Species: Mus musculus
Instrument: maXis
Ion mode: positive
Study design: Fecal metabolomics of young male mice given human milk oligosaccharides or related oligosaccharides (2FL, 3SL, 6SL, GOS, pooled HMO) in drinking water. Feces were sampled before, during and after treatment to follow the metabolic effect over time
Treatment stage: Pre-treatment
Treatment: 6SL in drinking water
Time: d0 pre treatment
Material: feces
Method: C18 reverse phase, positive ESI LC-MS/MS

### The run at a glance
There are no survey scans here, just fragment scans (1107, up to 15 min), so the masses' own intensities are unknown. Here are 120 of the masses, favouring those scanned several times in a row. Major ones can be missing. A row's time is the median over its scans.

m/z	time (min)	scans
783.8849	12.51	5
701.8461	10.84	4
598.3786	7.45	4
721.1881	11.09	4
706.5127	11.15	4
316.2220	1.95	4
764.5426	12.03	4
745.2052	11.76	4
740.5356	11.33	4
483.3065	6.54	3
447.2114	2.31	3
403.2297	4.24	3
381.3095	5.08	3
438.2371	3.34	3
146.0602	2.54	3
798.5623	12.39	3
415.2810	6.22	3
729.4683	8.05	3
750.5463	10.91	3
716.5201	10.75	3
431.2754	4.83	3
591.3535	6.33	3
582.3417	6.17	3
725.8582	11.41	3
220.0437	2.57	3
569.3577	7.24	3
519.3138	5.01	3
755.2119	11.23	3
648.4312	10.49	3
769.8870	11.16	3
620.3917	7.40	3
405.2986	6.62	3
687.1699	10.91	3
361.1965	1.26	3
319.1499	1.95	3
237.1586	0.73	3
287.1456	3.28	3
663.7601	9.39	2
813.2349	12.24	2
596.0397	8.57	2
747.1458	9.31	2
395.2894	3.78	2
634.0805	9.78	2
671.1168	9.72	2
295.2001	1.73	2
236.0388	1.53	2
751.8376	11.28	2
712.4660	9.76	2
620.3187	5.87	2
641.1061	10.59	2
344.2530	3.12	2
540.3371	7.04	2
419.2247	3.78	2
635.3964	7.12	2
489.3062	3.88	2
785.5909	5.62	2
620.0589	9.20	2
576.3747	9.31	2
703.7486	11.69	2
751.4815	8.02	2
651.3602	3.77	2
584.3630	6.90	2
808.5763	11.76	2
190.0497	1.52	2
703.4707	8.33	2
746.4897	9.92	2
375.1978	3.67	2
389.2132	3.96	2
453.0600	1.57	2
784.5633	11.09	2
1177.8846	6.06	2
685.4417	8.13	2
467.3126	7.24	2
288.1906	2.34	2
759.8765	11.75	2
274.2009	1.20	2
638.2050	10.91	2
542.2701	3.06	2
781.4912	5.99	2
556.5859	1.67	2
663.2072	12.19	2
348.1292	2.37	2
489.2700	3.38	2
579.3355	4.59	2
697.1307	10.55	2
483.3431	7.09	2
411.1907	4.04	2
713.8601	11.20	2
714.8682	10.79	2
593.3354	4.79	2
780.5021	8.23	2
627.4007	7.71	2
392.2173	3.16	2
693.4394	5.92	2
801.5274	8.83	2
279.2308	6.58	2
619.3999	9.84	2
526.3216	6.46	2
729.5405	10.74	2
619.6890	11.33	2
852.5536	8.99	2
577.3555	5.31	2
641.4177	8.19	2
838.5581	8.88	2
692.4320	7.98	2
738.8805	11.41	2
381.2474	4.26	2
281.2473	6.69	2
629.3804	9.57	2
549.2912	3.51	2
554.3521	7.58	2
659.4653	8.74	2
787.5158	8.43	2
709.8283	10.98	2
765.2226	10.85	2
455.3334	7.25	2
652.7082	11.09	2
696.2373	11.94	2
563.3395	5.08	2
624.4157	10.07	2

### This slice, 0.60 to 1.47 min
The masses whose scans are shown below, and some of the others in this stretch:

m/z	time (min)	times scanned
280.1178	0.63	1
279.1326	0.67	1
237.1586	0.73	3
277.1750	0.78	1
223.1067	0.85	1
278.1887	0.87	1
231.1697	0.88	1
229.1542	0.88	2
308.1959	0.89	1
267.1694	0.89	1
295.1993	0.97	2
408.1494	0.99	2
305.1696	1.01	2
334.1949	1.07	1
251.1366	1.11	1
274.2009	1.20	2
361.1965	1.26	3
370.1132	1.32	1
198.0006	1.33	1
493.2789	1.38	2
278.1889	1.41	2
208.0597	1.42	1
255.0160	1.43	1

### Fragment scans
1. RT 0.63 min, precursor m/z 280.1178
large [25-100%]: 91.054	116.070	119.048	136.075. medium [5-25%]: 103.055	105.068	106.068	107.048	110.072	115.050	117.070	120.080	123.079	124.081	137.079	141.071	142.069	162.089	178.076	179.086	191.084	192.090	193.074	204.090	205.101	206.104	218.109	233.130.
Ion C14H18NO5+, likely [M+H]+ of C14H17NO5; structure open. A better scan would help confirm this. Confidence 0.71.
Peaks: 91.054: C7H7+; 116.070: C5H10NO2+; 119.048: C8H7O+; 120.080: C8H10N+; 136.075: C8H10NO+

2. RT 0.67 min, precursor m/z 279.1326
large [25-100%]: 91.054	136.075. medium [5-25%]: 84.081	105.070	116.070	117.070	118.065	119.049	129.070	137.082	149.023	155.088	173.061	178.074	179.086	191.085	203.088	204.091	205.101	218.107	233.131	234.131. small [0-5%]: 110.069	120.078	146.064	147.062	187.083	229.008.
[M+H]+ of C14H18N2O4; probably tyrosyl-proline, NC(Cc1ccc(O)cc1)C(=O)N1CCCC1C(=O)O or a near isomer. Confidence 0.73. Likely class: Carboxylic acids and derivatives. A better scan would help confirm this.
Peaks: 84.081: C5H10N+; 91.054: C7H7+; 105.070: C8H9+; 116.070: C5H10NO2+; 117.070: C9H9+; 118.065: C8H8N+; 119.049: C8H7O+; 129.070: C10H9+; 136.075: C8H10NO+; 149.023: C8H5O3+

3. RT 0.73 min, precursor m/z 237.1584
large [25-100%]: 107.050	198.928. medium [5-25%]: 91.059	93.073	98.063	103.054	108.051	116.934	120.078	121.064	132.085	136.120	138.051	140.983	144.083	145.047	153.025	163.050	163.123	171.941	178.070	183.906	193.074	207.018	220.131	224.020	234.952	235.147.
Tentative composition C13H21N2O2+. A better scan would help confirm this. Much of the strong signal is not assigned to this ion.

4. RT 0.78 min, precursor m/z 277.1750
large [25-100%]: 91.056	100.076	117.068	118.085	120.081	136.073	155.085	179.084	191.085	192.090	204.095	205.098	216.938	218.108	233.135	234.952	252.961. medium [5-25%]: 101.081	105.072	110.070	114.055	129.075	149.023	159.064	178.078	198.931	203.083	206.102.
By mass alone: 118.085 C5H12NO2+, 114.055 C5H8NO2+, 110.070 C5H8N3+. Commonly read as 110.070 (histidine immonium), though other structures fit.

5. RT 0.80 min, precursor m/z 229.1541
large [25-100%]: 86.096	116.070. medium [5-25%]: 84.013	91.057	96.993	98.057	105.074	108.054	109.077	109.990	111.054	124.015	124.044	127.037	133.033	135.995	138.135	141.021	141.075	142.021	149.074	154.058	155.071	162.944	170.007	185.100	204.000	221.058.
Tentative composition C11H21N2O3+.

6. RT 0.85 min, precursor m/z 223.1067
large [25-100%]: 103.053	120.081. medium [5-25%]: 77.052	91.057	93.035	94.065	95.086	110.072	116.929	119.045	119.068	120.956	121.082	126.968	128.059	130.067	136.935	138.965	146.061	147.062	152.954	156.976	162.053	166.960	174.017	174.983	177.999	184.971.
Tentative composition C11H15N2O3+. Confidence 0.66. Likely class: Carboxylic acids and derivatives.
Peaks: 94.065: C6H8N+; 95.086: C7H11+; 103.053: C8H7+; 119.045: C3H7N2O3+; 120.081: C8H10N+

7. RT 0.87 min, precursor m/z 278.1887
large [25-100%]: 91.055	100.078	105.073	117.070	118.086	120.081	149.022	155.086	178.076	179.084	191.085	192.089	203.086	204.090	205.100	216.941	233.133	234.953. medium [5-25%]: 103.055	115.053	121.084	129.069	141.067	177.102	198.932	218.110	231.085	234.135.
Composition C20H24N+; not identified further. A better scan would help confirm this. Much of the strong signal is not assigned to this ion.

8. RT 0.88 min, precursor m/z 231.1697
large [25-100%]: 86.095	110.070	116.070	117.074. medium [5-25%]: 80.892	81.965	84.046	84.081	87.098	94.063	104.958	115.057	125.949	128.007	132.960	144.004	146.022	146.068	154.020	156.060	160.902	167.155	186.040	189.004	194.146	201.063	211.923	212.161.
Tentative composition C11H23N2O3+. Much of the strong signal is not assigned to this ion.

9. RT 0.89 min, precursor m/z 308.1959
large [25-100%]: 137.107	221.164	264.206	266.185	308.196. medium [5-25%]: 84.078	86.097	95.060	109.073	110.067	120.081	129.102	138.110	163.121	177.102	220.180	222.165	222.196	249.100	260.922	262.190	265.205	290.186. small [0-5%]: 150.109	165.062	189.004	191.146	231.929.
Ion C16H26N3O3+, likely [M+H]+ of C16H25N3O3; structure open. A better scan would help confirm this. Confidence 0.76.
Peaks: 86.097: C5H12N+; 95.060: C5H7N2+; 120.081: C8H10N+; 129.102: C6H13N2O+; 137.107: C8H13N2+; 177.102: C10H13N2O+; 220.180: C13H22N3+ loss of C3H4O3; 221.164: C13H21N2O+ loss of C3H5NO2; 222.196: C13H24N3+ loss of C3H2O3; 262.190: C15H24N3O+ loss of CH2O2; 264.206: C15H26N3O+ loss of CO2; 266.185: C14H24N3O2+ loss of C2H2O; 290.186: C16H24N3O2+ loss of H2O; 308.196: C16H26N3O3+ (precursor)

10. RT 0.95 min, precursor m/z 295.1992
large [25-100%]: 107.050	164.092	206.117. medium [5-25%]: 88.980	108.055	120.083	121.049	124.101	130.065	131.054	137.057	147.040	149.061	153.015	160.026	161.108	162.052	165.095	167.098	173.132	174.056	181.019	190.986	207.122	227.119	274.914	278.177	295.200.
By mass alone: 173.132 C13H17+.

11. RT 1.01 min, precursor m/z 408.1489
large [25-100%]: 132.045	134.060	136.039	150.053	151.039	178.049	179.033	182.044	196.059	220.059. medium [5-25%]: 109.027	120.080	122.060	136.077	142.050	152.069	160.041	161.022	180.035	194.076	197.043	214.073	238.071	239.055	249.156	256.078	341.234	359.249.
Ion C16H26NO11+, likely [M+H]+ of C16H25NO11; structure open. Confidence 0.83.
Peaks: 109.027: C6H5O2+; 120.080: C8H10N+; 122.060: C7H8NO+; 132.045: C8H6NO+; 134.060: C8H8NO+; 136.039: C7H6NO2+; 142.050: C6H8NO3+; 151.039: C8H7O3+; 178.049: C9H8NO3+; 179.033: C9H7O4+; 182.044: C8H8NO4+; 197.043: C9H9O5+
Possible structures for C16H25NO11 [M+H]+ (probability): COC1(C(=O)O)CC(O)C(NC(C)=O)C(C(OC(C)=O)C(O)COC(C)=O)O1 (in silico): 7%; COC1(C(=O)O)CC(OC(C)=O)C(NC(C)=O)C(C(O)C(O)COC(C)=O)O1: 3%; something else: 90%

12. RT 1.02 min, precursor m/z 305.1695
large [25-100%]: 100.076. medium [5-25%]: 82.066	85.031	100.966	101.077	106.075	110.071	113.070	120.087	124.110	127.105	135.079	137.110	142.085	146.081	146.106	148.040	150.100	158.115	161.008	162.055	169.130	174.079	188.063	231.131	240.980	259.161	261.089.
Ion C13H25N2O6+, likely [M+H]+ of C13H24N2O6; structure open. A better scan would help confirm this. Confidence 0.71.
Peaks: 82.066: C5H8N+; 100.076: C5H10NO+; 113.070: C5H9N2O+; 135.079: C9H11O+; 142.085: C7H12NO2+; 146.081: C6H12NO3+; 148.040: C8H6NO2+; 161.008: C5H5O6+; 162.055: C9H8NO2+

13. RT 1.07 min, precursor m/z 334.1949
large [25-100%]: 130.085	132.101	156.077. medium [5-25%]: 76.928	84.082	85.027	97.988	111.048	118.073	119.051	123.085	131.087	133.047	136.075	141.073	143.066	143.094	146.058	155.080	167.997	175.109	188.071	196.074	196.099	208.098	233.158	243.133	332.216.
By mass alone: 136.075 C8H10NO+. Commonly read as 136.075 (tyrosine immonium), though other structures fit.

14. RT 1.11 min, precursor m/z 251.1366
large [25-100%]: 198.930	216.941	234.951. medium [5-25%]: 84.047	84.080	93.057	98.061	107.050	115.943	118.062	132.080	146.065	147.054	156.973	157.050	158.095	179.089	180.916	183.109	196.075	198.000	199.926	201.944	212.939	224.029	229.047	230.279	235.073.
Tentative composition C11H20N2NaO3+. Another ion of the same compound would help confirm this. Much of the strong signal is not assigned to this ion.

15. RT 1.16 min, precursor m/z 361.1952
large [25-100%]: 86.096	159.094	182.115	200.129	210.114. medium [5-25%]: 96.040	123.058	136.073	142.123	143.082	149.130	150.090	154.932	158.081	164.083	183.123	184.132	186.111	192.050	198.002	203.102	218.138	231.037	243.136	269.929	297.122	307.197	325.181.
Tentative composition C16H29N2O7+. A better scan would help confirm this.

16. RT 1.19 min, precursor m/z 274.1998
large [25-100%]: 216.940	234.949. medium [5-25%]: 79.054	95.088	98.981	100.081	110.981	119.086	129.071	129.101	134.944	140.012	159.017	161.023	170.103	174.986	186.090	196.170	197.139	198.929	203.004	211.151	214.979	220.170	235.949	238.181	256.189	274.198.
Tentative composition C14H28NO4+. A better scan would help confirm this. Much of the strong signal is not assigned to this ion.

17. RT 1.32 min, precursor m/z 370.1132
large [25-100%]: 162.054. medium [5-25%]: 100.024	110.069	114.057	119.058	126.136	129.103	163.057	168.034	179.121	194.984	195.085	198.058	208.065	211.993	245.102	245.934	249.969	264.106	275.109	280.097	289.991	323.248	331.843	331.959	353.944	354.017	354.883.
Tentative composition C16H20NO9+. A better scan would help confirm this. Much of the strong signal is not assigned to this ion.

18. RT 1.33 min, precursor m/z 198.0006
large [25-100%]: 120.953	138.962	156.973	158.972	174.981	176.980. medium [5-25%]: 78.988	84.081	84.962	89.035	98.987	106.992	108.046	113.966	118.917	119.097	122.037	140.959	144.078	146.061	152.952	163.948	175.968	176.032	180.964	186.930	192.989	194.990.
Likely inorganic or metal-containing ion. A better scan would help confirm this. Confidence 0.78.

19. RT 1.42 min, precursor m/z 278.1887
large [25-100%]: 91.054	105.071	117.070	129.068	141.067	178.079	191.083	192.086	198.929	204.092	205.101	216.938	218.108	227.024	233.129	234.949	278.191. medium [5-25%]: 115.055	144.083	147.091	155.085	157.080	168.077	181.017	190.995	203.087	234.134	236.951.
Composition C20H24N+; not identified further. A better scan would help confirm this. Much of the strong signal is not assigned to this ion.

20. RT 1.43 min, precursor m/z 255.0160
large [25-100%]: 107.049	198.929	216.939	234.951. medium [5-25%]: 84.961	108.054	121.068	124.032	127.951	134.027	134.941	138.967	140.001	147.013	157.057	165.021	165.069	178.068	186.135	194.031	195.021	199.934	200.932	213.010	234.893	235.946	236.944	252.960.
By mass alone: 107.049 C7H7O+.

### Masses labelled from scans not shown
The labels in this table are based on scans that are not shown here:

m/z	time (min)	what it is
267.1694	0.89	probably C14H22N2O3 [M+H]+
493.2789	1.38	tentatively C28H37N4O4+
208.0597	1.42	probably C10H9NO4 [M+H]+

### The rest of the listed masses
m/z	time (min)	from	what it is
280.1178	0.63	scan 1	probably C14H17NO5 [M+H]+
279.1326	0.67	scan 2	likely tyrosyl-proline or an isomer, C14H18N2O4 [M+H]+
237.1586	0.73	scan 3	tentatively C13H21N2O2+ (the spectrum may be mixed)
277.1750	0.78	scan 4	unknown
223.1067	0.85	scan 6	tentatively C11H15N2O3+
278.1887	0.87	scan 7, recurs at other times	probably C20H24N+ (the spectrum may be mixed) (perhaps background, or a peak's tail)
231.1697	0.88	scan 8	tentatively C11H23N2O3+ (the spectrum may be mixed)
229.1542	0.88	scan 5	tentatively C11H21N2O3+
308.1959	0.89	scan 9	probably C16H25N3O3 [M+H]+
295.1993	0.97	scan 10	unknown
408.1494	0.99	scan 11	probably C16H25NO11 [M+H]+
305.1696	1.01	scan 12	probably C13H24N2O6 [M+H]+
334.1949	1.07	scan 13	unknown
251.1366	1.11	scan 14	tentatively C11H20N2NaO3+ (the spectrum may be mixed)
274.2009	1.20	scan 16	tentatively C14H28NO4+ (the spectrum may be mixed)
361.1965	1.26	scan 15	tentatively C16H29N2O7+
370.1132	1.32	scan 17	tentatively C16H20NO9+ (the spectrum may be mixed)
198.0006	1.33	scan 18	probably an inorganic or metal-containing ion
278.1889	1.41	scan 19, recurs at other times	probably C20H24N+ (the spectrum may be mixed) (perhaps background, or a peak's tail)
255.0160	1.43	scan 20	unknown